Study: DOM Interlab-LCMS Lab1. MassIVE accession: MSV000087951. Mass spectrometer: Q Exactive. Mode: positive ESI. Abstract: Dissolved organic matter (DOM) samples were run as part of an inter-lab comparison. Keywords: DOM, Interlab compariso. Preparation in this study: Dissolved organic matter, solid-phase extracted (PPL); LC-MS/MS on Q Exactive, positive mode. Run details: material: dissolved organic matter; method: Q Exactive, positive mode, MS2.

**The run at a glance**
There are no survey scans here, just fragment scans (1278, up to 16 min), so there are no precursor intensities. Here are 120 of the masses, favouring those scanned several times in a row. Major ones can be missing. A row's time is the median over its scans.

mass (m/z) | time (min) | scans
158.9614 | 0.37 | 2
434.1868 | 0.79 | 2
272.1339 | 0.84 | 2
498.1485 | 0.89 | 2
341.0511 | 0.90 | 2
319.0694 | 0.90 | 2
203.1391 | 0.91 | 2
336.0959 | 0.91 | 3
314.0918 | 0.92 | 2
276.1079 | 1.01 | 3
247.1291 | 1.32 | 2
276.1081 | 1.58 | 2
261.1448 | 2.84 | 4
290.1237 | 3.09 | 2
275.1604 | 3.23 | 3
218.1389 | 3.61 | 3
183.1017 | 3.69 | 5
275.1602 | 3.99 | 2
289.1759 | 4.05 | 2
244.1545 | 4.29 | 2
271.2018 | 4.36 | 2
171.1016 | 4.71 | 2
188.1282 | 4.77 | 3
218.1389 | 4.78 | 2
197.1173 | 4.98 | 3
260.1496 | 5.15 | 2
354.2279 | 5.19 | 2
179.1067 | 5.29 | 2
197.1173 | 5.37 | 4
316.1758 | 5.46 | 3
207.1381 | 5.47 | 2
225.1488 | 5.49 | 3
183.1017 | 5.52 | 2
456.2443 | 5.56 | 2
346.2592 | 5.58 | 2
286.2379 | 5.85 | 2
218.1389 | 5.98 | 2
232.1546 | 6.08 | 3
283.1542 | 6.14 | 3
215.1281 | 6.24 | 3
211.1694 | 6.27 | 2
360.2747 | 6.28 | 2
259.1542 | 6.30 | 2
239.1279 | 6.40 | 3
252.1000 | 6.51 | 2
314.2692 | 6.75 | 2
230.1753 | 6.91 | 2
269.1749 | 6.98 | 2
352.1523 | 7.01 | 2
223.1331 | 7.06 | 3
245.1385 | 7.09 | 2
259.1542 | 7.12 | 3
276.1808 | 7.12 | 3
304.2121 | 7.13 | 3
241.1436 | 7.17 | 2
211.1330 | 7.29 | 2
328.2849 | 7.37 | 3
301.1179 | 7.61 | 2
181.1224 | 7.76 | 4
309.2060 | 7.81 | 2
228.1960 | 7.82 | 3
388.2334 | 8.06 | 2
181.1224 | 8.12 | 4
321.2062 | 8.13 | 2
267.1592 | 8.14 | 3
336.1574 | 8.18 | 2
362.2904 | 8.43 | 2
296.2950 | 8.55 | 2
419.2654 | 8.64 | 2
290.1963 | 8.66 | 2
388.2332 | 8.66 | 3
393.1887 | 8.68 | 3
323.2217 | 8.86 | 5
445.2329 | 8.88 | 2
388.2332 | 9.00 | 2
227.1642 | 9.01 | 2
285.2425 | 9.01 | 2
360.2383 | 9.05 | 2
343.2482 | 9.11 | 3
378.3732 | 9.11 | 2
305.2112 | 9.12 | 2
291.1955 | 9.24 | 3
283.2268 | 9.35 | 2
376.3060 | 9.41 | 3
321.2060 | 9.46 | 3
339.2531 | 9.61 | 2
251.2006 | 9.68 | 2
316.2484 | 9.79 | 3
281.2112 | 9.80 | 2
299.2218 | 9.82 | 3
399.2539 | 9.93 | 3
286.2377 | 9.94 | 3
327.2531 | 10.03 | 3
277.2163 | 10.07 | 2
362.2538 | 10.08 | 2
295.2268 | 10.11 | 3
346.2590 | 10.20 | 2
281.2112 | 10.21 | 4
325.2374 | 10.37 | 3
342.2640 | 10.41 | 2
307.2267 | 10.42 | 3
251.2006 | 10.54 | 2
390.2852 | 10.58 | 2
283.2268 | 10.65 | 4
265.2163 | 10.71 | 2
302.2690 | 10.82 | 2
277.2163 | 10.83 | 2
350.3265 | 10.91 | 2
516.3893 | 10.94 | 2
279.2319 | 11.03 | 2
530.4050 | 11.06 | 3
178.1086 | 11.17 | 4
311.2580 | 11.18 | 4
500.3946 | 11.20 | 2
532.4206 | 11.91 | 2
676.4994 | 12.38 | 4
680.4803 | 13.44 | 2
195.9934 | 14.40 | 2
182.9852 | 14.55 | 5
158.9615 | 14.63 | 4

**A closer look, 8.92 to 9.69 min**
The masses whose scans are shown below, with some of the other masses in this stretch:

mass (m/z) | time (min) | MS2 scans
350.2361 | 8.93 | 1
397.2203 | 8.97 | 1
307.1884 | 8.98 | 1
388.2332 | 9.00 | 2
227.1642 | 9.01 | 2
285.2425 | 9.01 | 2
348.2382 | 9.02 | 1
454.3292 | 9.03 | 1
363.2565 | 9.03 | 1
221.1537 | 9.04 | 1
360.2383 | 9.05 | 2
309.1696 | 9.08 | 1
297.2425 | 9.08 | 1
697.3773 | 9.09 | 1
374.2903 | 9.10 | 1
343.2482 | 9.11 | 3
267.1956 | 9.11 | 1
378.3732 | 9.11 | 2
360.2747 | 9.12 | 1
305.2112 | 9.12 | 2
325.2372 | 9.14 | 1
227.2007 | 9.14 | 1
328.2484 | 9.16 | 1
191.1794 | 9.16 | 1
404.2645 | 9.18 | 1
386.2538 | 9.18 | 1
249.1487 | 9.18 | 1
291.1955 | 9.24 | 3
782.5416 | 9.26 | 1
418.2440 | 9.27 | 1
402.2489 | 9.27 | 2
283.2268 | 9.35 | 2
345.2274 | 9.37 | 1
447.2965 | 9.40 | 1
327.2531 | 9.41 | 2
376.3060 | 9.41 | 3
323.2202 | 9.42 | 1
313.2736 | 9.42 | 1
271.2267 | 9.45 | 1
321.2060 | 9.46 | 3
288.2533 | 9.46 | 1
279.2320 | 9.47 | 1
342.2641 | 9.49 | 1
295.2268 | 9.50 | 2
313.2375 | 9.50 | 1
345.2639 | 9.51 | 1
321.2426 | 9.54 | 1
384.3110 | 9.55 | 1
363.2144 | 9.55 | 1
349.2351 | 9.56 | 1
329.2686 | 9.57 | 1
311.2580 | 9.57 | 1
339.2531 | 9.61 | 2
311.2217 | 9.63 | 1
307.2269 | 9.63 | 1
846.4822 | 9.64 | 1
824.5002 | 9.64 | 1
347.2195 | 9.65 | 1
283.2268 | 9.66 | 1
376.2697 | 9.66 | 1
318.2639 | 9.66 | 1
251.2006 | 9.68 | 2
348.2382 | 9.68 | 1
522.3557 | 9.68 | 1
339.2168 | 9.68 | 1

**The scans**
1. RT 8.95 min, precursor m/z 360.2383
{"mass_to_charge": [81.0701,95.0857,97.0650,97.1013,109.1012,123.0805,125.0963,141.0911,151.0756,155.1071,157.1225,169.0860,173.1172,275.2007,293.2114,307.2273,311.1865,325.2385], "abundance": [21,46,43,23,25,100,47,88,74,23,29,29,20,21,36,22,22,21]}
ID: Composition C18H34NO6+; not identified further. (p = 0.98).
Peaks: 81.0701 C6H9+ | 95.0857 C7H11+ | 97.0650 C6H9O+ | 97.1013 C7H13+ | 109.1012 C8H13+ | 123.0805 C8H11O+ | 125.0963 C8H13O+ | 141.0911 C8H13O2+ | 151.0756 C9H11O2+ | 155.1071 C9H15O2+ | 157.1225 C9H17O2+ | 169.0860 C9H13O3+ (loss of C9H21NO3) | 173.1172 C9H17O3+ (loss of C9H17NO3) | 311.1865 C17H27O5+

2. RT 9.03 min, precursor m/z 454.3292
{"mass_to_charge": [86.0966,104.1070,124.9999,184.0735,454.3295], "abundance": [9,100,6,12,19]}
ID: Likely the lipid LPC O-14:0 (C22H48NO6P, [M+H]+). (p = 0.80).
Peaks: 86.0966 C5H12N+ | 104.1070 C5H14NO+ | 124.9999 C2H6O4P+ | 184.0735 C5H15NO4P+ | 454.3295 C22H49NO6P+ precursor

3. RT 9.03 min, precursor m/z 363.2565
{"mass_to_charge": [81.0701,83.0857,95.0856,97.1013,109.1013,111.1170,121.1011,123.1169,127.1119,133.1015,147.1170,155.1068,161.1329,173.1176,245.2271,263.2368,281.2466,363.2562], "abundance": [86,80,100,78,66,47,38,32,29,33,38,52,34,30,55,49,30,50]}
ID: Tentative formulas, best first: C19H39O4S+, score 0.48. Fragments with one fitting formula: 173.1176 C9H17O3+, 161.1329 C12H17+, 155.1068 C9H15O2+, 147.1170 C11H15+, 133.1015 C10H13+, 127.1119 C8H15O+, 123.1169 C9H15+, 111.1170 C8H15+, 109.1013 C8H13+, 97.1013 C7H13+, 95.0856 C7H11+, 83.0857 C6H11+, 81.0701 C6H9+.

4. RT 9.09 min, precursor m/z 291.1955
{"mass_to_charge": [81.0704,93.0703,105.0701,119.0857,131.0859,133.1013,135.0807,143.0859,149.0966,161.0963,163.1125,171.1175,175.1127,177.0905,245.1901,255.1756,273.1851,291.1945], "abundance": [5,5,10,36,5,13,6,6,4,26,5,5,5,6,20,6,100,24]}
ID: Composition C18H27O3+; not identified further. (p = 1.00).
Peaks: 81.0704 C6H9+ | 93.0703 C7H9+ (loss of C11H18O3) | 105.0701 C8H9+ (loss of C10H18O3) | 119.0857 C9H11+ (loss of C9H16O3) | 131.0859 C10H11+ (loss of C8H16O3) | 133.1013 C10H13+ (loss of C8H14O3) | 135.0807 C9H11O+ (loss of C9H16O2) | 143.0859 C11H11+ (loss of C7H16O3) | 149.0966 C10H13O+ (loss of C8H14O2) | 161.0963 C11H13O+ (loss of C7H14O2) | 163.1125 C11H15O+ (loss of C7H12O2) | 171.1175 C13H15+ (loss of C5H12O3) | 175.1127 C12H15O+ (loss of C6H12O2) | 177.0905 C11H13O2+ (loss of C7H14O) | 245.1901 C17H25O+ (loss of CH2O2) | 273.1851 C18H25O2+ (loss of H2O) | 291.1945 C18H27O3+ precursor

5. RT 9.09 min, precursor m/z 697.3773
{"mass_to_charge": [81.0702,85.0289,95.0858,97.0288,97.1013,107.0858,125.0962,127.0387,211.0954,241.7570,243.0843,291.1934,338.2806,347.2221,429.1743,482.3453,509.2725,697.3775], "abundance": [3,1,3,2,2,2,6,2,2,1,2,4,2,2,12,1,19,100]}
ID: C34H58NaO13+; most likely C34H58O13 as [M+Na]+. No structure assigned. (p = 0.72).
Peaks: 81.0702 C6H9+ | 85.0289 C4H5O2+ | 95.0858 C7H11+ | 97.0288 C5H5O2+ | 97.1013 C7H13+ | 107.0858 C8H11+ | 125.0962 C8H13O+ | 127.0387 C6H7O3+ | 243.0843 C9H16NaO6+ | 291.1934 C16H28NaO3+ | 347.2221 C21H31O4+ | 429.1743 C18H30NaO10+ | 509.2725 C25H42NaO9+ (loss of C9H16O4) | 697.3775 C34H58NaO13+ precursor

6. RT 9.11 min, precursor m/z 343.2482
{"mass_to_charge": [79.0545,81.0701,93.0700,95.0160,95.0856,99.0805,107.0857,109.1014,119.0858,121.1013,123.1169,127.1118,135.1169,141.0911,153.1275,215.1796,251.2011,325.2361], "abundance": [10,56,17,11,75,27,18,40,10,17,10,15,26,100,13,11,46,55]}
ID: C19H35O5+; most likely C19H34O5 as [M+H]+. No structure assigned. (p = 0.84).
Peaks: 79.0545 C6H7+ | 81.0701 C6H9+ | 93.0700 C7H9+ | 95.0856 C7H11+ | 99.0805 C6H11O+ | 107.0857 C8H11+ | 109.1014 C8H13+ | 119.0858 C9H11+ | 123.1169 C9H15+ | 127.1118 C8H15O+ | 135.1169 C10H15+ | 141.0911 C8H13O2+ | 153.1275 C10H17O+ (loss of C9H18O4) | 215.1796 C16H23+ | 251.2011 C16H27O2+ (loss of C3H8O3)

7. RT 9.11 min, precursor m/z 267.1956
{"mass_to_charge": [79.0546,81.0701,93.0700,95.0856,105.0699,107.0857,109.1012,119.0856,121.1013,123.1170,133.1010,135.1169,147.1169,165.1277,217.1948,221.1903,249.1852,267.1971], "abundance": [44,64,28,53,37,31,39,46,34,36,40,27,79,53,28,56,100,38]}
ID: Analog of b-Caryophyllene oxide (C=C1CCC2OC2(C)CCC2C1CC2(C)C); mass difference +46.0055, +CH2O2. 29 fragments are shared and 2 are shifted. Likely C16H26O3, observed as [M+H]+. The formula is firmer than the structure.
Peaks: 79.0546 C6H7+ (loss of C10H20O3) | 81.0701 C6H9+ (loss of C10H18O3) | 93.0700 C7H9+ (loss of C9H18O3) | 95.0856 C7H11+ (loss of C9H16O3) | 105.0699 C8H9+ (loss of C8H18O3) | 107.0857 C8H11+ (loss of C8H16O3) | 109.1012 C8H13+ (loss of C8H14O3) | 119.0856 C9H11+ (loss of C7H16O3) | 123.1170 C9H15+ (loss of C7H12O3) | 133.1010 C10H13+ (loss of C6H14O3) | 135.1169 C10H15+ (loss of C6H12O3) | 147.1169 C11H15+ (loss of C5H12O3) | 165.1277 C11H17O+ (loss of C5H10O2) | 221.1903 C15H25O+ (loss of CH2O2) | 249.1852 C16H25O2+ (loss of H2O) | 267.1971 C16H27O3+ precursor

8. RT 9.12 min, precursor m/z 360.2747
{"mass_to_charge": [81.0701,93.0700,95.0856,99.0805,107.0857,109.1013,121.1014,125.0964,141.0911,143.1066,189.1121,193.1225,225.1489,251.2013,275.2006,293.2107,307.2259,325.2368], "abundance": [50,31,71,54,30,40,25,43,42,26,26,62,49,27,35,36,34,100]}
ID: Elutes with scan 6, and together they fit one molecule, C19H34O5, as [M+H]+ there and [M+NH4]+ here. The ion is then C19H38NO5+.
Peaks: 81.0701 C6H9+ | 93.0700 C7H9+ | 95.0856 C7H11+ | 99.0805 C6H11O+ | 107.0857 C8H11+ | 109.1013 C8H13+ | 125.0964 C8H13O+ | 141.0911 C8H13O2+ | 143.1066 C8H15O2+ | 189.1121 C9H17O4+ (loss of C10H21NO) | 193.1225 C12H17O2+ | 251.2013 C16H27O2+ | 275.2006 C18H27O2+ | 293.2107 C18H29O3+ | 325.2368 C19H33O4+ (loss of H2O + NH3)

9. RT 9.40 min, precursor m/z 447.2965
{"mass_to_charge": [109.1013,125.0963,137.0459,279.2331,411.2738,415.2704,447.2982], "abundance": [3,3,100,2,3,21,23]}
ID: Tentative formulas, best first: C24H39N4O4+, score 0.68; C24H47O3S2+, score 0.10. If right, neutral C24H38N4O4, [M+H]+. If C24H39N4O4+: fragment formulas: 415.2704 C23H35N4O3+, 137.0459 C5H5N4O+. Losses from the precursor: CH4O to 415.2704.

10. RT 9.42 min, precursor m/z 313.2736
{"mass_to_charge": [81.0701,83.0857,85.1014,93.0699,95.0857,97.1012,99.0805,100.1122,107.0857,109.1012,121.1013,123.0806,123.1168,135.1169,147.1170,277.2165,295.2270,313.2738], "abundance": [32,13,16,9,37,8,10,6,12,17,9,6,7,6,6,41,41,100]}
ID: Composition C19H37O3+; not identified further. (p = 0.95).
Peaks: 81.0701 C6H9+ | 83.0857 C6H11+ | 85.1014 C6H13+ | 93.0699 C7H9+ | 95.0857 C7H11+ | 97.1012 C7H13+ | 99.0805 C6H11O+ | 107.0857 C8H11+ | 109.1012 C8H13+ | 123.0806 C8H11O+ | 123.1168 C9H15+ (loss of C10H22O3) | 135.1169 C10H15+ | 147.1170 C11H15+ | 313.2738 C19H37O3+ precursor

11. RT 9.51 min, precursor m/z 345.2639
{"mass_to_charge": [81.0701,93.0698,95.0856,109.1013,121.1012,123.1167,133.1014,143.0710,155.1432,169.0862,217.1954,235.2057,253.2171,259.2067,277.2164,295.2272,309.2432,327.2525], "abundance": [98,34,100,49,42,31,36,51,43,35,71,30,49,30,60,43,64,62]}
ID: C19H37O5+; most likely C19H36O5 as [M+H]+. No structure assigned. (p = 0.91).
Peaks: 81.0701 C6H9+ | 93.0698 C7H9+ | 95.0856 C7H11+ | 109.1013 C8H13+ | 123.1167 C9H15+ | 133.1014 C10H13+ | 143.0710 C7H11O3+ | 155.1432 C10H19O+ (loss of C9H18O4) | 169.0862 C9H13O3+ | 217.1954 C16H25+ | 235.2057 C16H27O+ | 253.2171 C16H29O2+ (loss of C3H8O3) | 259.2067 C18H27O+ | 277.2164 C18H29O2+ | 295.2272 C18H31O3+ | 309.2432 C19H33O3+ (loss of 2 H2O) | 327.2525 C19H35O4+ (loss of H2O)

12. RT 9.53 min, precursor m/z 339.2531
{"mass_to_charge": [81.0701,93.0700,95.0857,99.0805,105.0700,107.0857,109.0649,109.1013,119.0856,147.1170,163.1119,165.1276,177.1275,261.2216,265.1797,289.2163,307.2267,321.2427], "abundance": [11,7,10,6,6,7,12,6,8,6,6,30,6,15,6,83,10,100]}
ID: C20H35O4+; most likely C20H34O4 as [M+H]+. No structure assigned. (p = 0.99).
Peaks: 81.0701 C6H9+ | 93.0700 C7H9+ | 95.0857 C7H11+ | 99.0805 C6H11O+ | 105.0700 C8H9+ | 107.0857 C8H11+ | 109.0649 C7H9O+ | 109.1013 C8H13+ | 119.0856 C9H11+ | 147.1170 C11H15+ (loss of C9H20O4) | 163.1119 C11H15O+ (loss of C9H20O3) | 165.1276 C11H17O+ (loss of C9H18O3) | 177.1275 C12H17O+ (loss of C8H18O3) | 261.2216 C18H29O+ (loss of C2H6O3) | 265.1797 C16H25O3+ (loss of C4H10O) | 289.2163 C19H29O2+ | 307.2267 C19H31O3+ (loss of CH4O) | 321.2427 C20H33O3+ (loss of H2O)

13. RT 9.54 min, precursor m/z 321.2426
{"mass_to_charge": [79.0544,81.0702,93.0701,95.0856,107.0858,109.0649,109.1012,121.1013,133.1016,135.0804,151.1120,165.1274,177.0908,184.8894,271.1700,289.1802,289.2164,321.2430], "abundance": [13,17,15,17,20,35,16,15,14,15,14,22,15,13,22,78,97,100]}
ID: Appears at about the same time as scan 12, and the two masses fit one molecule, C20H34O4, as [M+H]+ there and [M+H-H2O]+ here. So this ion is probably C20H33O3+.
Peaks: 79.0544 C6H7+ | 81.0702 C6H9+ | 93.0701 C7H9+ | 95.0856 C7H11+ | 107.0858 C8H11+ | 109.0649 C7H9O+ | 109.1012 C8H13+ | 133.1016 C10H13+ (loss of C10H20O3) | 135.0804 C9H11O+ (loss of C11H22O2) | 151.1120 C10H15O+ (loss of C10H18O2) | 165.1274 C11H17O+ (loss of C9H16O2) | 177.0908 C11H13O2+ (loss of C9H20O) | 289.2164 C19H29O2+ (loss of CH4O) | 321.2430 C20H33O3+ precursor

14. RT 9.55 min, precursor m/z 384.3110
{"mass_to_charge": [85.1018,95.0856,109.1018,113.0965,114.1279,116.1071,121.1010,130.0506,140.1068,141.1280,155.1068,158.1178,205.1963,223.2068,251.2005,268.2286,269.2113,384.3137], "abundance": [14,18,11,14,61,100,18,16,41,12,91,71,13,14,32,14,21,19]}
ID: Best ion formula, uncertain: C22H42NO4+. (p = 0.79).
Peaks: 85.1018 C6H13+ | 95.0856 C7H11+ | 109.1018 C8H13+ | 113.0965 C7H13O+ | 114.1279 C7H16N+ | 116.1071 C6H14NO+ | 130.0506 C5H8NO3+ | 140.1068 C8H14NO+ | 141.1280 C9H17O+ | 155.1068 C9H15O2+ | 158.1178 C8H16NO2+ | 205.1963 C15H25+ (loss of C7H17NO4) | 223.2068 C15H27O+ (loss of C7H15NO3) | 251.2005 C16H27O2+ (loss of C6H15NO2) | 269.2113 C16H29O3+ (loss of C6H13NO) | 384.3137 C22H42NO4+ precursor

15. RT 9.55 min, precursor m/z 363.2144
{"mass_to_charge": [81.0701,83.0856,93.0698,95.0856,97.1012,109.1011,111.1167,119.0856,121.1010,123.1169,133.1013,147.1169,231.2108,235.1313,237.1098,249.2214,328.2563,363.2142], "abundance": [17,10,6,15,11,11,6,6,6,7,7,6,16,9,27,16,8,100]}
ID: Composition C19H32NaO5+; not identified further. This ion alone may not settle the call. (p = 0.95).
Peaks: 81.0701 C6H9+ | 83.0856 C6H11+ | 93.0698 C7H9+ | 95.0856 C7H11+ | 97.1012 C7H13+ | 109.1011 C8H13+ | 111.1167 C8H15+ | 119.0856 C9H11+ | 123.1169 C9H15+ | 133.1013 C10H13+ | 147.1169 C11H15+ | 231.2108 C17H27+ (loss of C2H5NaO5) | 235.1313 C12H20NaO3+ (loss of C7H12O2) | 237.1098 C11H18NaO4+ (loss of C8H14O) | 249.2214 C17H29O+ (loss of C2H3NaO4) | 363.2142 C19H32NaO5+ precursor

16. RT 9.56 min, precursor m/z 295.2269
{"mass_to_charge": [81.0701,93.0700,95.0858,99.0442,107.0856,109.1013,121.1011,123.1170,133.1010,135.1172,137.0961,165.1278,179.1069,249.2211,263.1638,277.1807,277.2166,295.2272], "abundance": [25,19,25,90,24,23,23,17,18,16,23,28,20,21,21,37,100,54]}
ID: Composition C18H31O3+; not identified further. (p = 1.00).
Peaks: 81.0701 C6H9+ | 93.0700 C7H9+ | 95.0858 C7H11+ | 99.0442 C5H7O2+ (loss of C13H24O) | 107.0856 C8H11+ (loss of C10H20O3) | 109.1013 C8H13+ (loss of C10H18O3) | 123.1170 C9H15+ (loss of C9H16O3) | 133.1010 C10H13+ (loss of C8H18O3) | 135.1172 C10H15+ (loss of C8H16O3) | 137.0961 C9H13O+ (loss of C9H18O2) | 165.1278 C11H17O+ (loss of C7H14O2) | 179.1069 C11H15O2+ (loss of C7H16O) | 249.2211 C17H29O+ (loss of CH2O2) | 277.2166 C18H29O2+ (loss of H2O) | 295.2272 C18H31O3+ precursor

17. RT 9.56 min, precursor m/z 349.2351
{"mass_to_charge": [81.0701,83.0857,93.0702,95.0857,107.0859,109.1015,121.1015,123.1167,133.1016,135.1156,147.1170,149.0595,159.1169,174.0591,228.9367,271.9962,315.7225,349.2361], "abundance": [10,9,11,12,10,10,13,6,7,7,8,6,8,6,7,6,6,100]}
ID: Composition C19H34NaO4+; not identified further. This ion alone may not settle the call. (p = 0.91).
Peaks: 81.0701 C6H9+ | 83.0857 C6H11+ | 93.0702 C7H9+ | 95.0857 C7H11+ | 107.0859 C8H11+ | 109.1015 C8H13+ | 123.1167 C9H15+ | 133.1016 C10H13+ | 147.1170 C11H15+ | 149.0595 C9H9O2+ | 159.1169 C12H15+ | 349.2361 C19H34NaO4+ precursor

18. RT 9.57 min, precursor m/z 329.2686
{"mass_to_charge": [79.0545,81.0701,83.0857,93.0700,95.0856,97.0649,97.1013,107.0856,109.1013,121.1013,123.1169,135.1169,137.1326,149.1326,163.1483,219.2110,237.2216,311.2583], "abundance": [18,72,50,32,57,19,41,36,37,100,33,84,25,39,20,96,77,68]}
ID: Composition C19H37O4+; not identified further. (p = 1.00).
Peaks: 79.0545 C6H7+ | 81.0701 C6H9+ | 83.0857 C6H11+ | 93.0700 C7H9+ | 95.0856 C7H11+ | 97.0649 C6H9O+ | 97.1013 C7H13+ | 107.0856 C8H11+ | 109.1013 C8H13+ | 123.1169 C9H15+ | 135.1169 C10H15+ | 137.1326 C10H17+ (loss of C9H20O4) | 149.1326 C11H17+ | 163.1483 C12H19+ | 219.2110 C16H27+ | 237.2216 C16H29O+ (loss of C3H8O3) | 311.2583 C19H35O3+ (loss of H2O)

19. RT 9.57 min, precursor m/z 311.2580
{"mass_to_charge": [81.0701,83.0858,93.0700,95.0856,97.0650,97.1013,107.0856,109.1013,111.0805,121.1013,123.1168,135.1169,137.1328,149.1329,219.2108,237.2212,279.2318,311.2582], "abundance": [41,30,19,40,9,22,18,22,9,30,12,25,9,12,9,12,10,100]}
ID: Composition C19H35O3+; not identified further. (p = 1.00). Likely class: Glycerolipids.
Peaks: 81.0701 C6H9+ | 83.0858 C6H11+ | 93.0700 C7H9+ | 95.0856 C7H11+ | 97.0650 C6H9O+ | 97.1013 C7H13+ | 107.0856 C8H11+ | 109.1013 C8H13+ | 111.0805 C7H11O+ | 123.1168 C9H15+ (loss of C10H20O3) | 135.1169 C10H15+ (loss of C9H20O3) | 137.1328 C10H17+ (loss of C9H18O3) | 149.1329 C11H17+ (loss of C8H18O3) | 219.2108 C16H27+ (loss of C3H8O3) | 237.2212 C16H29O+ (loss of C3H6O2) | 279.2318 C18H31O2+ (loss of CH4O) | 311.2582 C19H35O3+ precursor

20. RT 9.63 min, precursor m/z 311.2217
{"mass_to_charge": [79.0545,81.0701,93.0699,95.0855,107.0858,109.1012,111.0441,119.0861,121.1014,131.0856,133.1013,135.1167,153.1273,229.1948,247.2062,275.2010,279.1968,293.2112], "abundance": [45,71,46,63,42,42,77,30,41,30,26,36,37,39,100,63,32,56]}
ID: Composition C18H31O4+; not identified further. (p = 1.00).
Peaks: 79.0545 C6H7+ | 81.0701 C6H9+ | 93.0699 C7H9+ | 95.0855 C7H11+ | 107.0858 C8H11+ | 109.1012 C8H13+ | 111.0441 C6H7O2+ | 119.0861 C9H11+ (loss of C9H20O4) | 131.0856 C10H11+ | 133.1013 C10H13+ (loss of C8H18O4) | 135.1167 C10H15+ (loss of C8H16O4) | 153.1273 C10H17O+ (loss of C8H14O3) | 229.1948 C17H25+ | 247.2062 C17H27O+ (loss of CH2O2 + H2O) | 275.2010 C18H27O2+ (loss of 2 H2O) | 293.2112 C18H29O3+ (loss of H2O)

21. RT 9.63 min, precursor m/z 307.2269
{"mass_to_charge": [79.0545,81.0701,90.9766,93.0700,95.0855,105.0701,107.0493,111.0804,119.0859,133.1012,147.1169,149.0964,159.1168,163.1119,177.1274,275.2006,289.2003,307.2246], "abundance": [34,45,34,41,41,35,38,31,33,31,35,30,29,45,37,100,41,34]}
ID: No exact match. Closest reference: FA 18:2;O3 ([M+H-2H2O]+ 293.2111), shifted by +14.0157 (+CH2). (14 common, 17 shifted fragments) Ion formula C19H31O3+. The scaffold is a hypothesis.
Peaks: 79.0545 C6H7+ | 81.0701 C6H9+ | 93.0700 C7H9+ | 95.0855 C7H11+ | 105.0701 C8H9+ | 107.0493 C7H7O+ | 111.0804 C7H11O+ (loss of C12H20O2) | 119.0859 C9H11+ (loss of C10H20O3) | 133.1012 C10H13+ (loss of C9H18O3) | 147.1169 C11H15+ (loss of C8H16O3) | 149.0964 C10H13O+ (loss of C9H18O2) | 159.1168 C12H15+ (loss of C7H16O3) | 163.1119 C11H15O+ (loss of C8H16O2) | 177.1274 C12H17O+ (loss of C7H14O2) | 275.2006 C18H27O2+ (loss of CH4O) | 307.2246 C19H31O3+ precursor

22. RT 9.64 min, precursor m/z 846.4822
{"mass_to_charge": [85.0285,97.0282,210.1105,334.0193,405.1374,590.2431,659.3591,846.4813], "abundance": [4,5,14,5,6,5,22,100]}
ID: C40H73NNaO16+; most likely C40H73NO16 as [M+Na]+. No structure assigned. This ion alone may not settle the call. (p = 0.79).
Peaks: 85.0285 C4H5O2+ | 97.0282 C5H5O2+ | 210.1105 C9H17NNaO3+ | 334.0193 C14H8NO9+ | 405.1374 C15H26NaO11+ | 590.2431 C24H41NNaO14+ | 846.4813 C40H73NNaO16+ precursor

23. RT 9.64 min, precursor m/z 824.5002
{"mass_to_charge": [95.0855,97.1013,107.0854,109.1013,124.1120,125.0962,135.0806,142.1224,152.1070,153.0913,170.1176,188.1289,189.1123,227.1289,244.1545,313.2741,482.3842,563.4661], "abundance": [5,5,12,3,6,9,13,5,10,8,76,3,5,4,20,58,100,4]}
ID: Elutes with scan 22, and together they fit one molecule, C40H73NO16, as [M+Na]+ there and [M+H]+ here. That would make the ion C40H74NO16+.
Peaks: 95.0855 C7H11+ | 97.1013 C7H13+ | 107.0854 C8H11+ | 124.1120 C8H14N+ | 125.0962 C8H13O+ | 135.0806 C9H11O+ | 142.1224 C8H16NO+ | 152.1070 C9H14NO+ | 153.0913 C9H13O2+ | 170.1176 C9H16NO2+ | 189.1123 C9H17O4+ | 244.1545 C12H22NO4+ | 313.2741 C19H37O3+ | 482.3842 C28H52NO5+ | 563.4661 C35H63O5+

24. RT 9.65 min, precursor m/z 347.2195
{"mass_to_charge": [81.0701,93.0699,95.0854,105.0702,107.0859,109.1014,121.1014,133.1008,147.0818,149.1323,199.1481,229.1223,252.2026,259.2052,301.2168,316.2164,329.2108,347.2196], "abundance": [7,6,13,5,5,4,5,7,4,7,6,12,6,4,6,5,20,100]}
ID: C19H32NaO4+; most likely C19H32O4 as [M+Na]+. No structure assigned. This ion alone may not settle the call. (p = 0.72).
Peaks: 81.0701 C6H9+ | 93.0699 C7H9+ | 95.0854 C7H11+ | 105.0702 C8H9+ | 107.0859 C8H11+ | 109.1014 C8H13+ | 133.1008 C10H13+ | 149.1323 C11H17+ (loss of C8H15NaO4) | 259.2052 C18H27O+ | 347.2196 C19H32NaO4+ precursor

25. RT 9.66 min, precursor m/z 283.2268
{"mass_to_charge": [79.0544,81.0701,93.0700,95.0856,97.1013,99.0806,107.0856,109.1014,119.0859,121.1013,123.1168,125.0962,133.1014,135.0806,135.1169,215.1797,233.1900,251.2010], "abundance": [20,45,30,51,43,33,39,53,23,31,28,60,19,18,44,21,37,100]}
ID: Composition C17H31O3+; not identified further. (p = 1.00).
Peaks: 79.0544 C6H7+ | 81.0701 C6H9+ | 93.0700 C7H9+ (loss of C10H22O3) | 95.0856 C7H11+ (loss of C10H20O3) | 97.1013 C7H13+ (loss of C10H18O3) | 99.0806 C6H11O+ (loss of C11H20O2) | 107.0856 C8H11+ (loss of C9H20O3) | 109.1014 C8H13+ (loss of C9H18O3) | 119.0859 C9H11+ | 123.1168 C9H15+ (loss of C8H16O3) | 125.0962 C8H13O+ (loss of C9H18O2) | 133.1014 C10H13+ | 135.0806 C9H11O+ | 135.1169 C10H15+ (loss of C7H16O3) | 215.1797 C16H23+ | 233.1900 C16H25O+ | 251.2010 C16H27O2+ (loss of CH4O)

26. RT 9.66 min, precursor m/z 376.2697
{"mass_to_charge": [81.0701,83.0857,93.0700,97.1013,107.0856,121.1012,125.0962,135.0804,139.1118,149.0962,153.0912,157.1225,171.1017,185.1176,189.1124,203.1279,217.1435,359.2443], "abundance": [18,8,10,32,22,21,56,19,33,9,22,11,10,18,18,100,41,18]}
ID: C19H38NO6+; most likely C19H34O6 as [M+NH4]+. No structure assigned. (p = 0.84).
Peaks: 81.0701 C6H9+ | 83.0857 C6H11+ | 93.0700 C7H9+ | 97.1013 C7H13+ | 107.0856 C8H11+ | 125.0962 C8H13O+ | 135.0804 C9H11O+ | 139.1118 C9H15O+ | 149.0962 C10H13O+ | 153.0912 C9H13O2+ | 157.1225 C9H17O2+ | 171.1017 C9H15O3+ | 185.1176 C10H17O3+ (loss of C9H21NO3) | 189.1124 C9H17O4+ (loss of C10H21NO2) | 203.1279 C10H19O4+ (loss of C9H19NO2) | 217.1435 C11H21O4+ (loss of C8H17NO2) | 359.2443 C19H35O6+ (loss of NH3)

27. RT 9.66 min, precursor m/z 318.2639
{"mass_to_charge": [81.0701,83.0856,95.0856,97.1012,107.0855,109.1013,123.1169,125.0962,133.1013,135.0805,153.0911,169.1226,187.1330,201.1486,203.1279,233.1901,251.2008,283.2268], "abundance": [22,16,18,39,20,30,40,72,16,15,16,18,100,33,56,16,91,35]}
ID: Composition C17H36NO4+; not identified further. (p = 0.99).
Peaks: 81.0701 C6H9+ | 83.0856 C6H11+ | 95.0856 C7H11+ | 97.1012 C7H13+ | 107.0855 C8H11+ | 109.1013 C8H13+ | 123.1169 C9H15+ | 125.0962 C8H13O+ | 133.1013 C10H13+ | 135.0805 C9H11O+ | 153.0911 C9H13O2+ | 169.1226 C10H17O2+ | 187.1330 C10H19O3+ (loss of C7H17NO) | 201.1486 C11H21O3+ (loss of C6H15NO) | 203.1279 C10H19O4+ (loss of C7H17N) | 233.1901 C16H25O+ | 251.2008 C16H27O2+ | 283.2268 C17H31O3+ (loss of H2O + NH3)

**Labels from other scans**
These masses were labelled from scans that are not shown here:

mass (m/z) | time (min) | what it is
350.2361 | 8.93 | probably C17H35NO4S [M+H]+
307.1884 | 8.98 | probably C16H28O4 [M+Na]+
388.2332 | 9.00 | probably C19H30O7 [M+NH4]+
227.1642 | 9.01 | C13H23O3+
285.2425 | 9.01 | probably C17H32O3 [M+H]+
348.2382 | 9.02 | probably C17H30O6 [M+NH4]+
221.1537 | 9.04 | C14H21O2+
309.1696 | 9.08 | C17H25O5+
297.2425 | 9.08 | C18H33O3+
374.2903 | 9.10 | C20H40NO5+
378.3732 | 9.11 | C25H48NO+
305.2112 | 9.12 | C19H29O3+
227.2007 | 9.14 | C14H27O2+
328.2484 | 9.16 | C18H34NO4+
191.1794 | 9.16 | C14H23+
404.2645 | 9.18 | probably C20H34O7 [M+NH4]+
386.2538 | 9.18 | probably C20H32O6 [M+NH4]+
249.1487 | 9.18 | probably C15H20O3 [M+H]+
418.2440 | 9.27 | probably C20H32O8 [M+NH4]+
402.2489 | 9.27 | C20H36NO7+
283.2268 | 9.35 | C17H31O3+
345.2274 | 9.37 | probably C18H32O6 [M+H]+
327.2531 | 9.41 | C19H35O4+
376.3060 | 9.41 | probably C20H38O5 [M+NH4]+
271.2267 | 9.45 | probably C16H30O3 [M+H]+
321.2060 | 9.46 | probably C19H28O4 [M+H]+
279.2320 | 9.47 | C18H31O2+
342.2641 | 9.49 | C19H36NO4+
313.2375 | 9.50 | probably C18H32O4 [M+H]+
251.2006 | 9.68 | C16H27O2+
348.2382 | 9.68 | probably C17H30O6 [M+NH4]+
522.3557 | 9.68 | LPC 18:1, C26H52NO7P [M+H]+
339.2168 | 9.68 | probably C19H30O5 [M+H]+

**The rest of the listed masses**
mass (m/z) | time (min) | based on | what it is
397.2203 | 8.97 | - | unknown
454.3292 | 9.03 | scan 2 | likely LPC O-14:0, C22H48NO6P [M+H]+
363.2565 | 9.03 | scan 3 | unknown
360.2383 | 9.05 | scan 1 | C18H34NO6+
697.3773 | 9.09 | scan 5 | probably C34H58O13 [M+Na]+
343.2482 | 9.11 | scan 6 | probably C19H34O5 [M+H]+
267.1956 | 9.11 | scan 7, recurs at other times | probably C16H26O3 [M+H]+ (perhaps background, or a peak's tail)
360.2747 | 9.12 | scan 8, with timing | probably [M+NH4]+ of the molecule that gives 343.2482 (C19H34O5)
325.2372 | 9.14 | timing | probably [M+H-H2O]+ of the molecule that gives 343.2482 (C19H34O5)
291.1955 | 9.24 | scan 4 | C18H27O3+
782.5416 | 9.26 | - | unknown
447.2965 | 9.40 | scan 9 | unknown
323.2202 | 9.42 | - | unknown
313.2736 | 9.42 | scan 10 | C19H37O3+
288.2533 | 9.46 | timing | probably [M+NH4]+ of the molecule that gives 271.2267 (C16H30O3)
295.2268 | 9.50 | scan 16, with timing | probably [M+H-H2O]+ of the molecule that gives 313.2375 (C18H32O4)
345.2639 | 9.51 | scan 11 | probably C19H36O5 [M+H]+
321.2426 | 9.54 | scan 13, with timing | probably [M+H-H2O]+ of the molecule that gives 339.2531 (C20H34O4)
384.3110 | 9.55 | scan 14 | tentatively C22H42NO4+
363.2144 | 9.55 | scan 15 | probably C19H32NaO5+
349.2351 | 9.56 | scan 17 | probably C19H34NaO4+
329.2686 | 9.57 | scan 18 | C19H37O4+
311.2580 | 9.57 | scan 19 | C19H35O3+
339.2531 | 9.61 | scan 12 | probably C20H34O4 [M+H]+
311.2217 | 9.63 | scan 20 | C18H31O4+
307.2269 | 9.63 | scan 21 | C19H31O3+
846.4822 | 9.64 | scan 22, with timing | probably [M+Na]+ of the molecule that gives 824.5002 (C40H73NO16)
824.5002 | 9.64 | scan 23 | probably C40H73NO16 [M+H]+
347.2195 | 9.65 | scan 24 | probably C19H32O4 [M+Na]+
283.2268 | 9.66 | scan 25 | C17H31O3+
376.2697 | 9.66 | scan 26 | probably C19H34O6 [M+NH4]+
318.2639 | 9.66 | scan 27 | C17H36NO4+

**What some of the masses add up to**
- At 9.11 min, 3 masses probably come from one molecule, C19H34O5: 343.2482 [M+H]+, 360.2747 [M+NH4]+ and 325.2372 [M+H-H2O]+.
- At 9.45 min, 2 masses probably come from one molecule, C16H30O3: 271.2267 [M+H]+ and 288.2533 [M+NH4]+.
- At 9.50 min, 2 masses probably come from one molecule, C18H32O4: 313.2375 [M+H]+ and 295.2268 [M+H-H2O]+.
- At 9.61 min, 2 masses probably come from one molecule, C20H34O4: 339.2531 [M+H]+ and 321.2426 [M+H-H2O]+.
- At 9.64 min, 2 masses probably come from one molecule, C40H73NO16: 824.5002 [M+H]+ and 846.4822 [M+Na]+.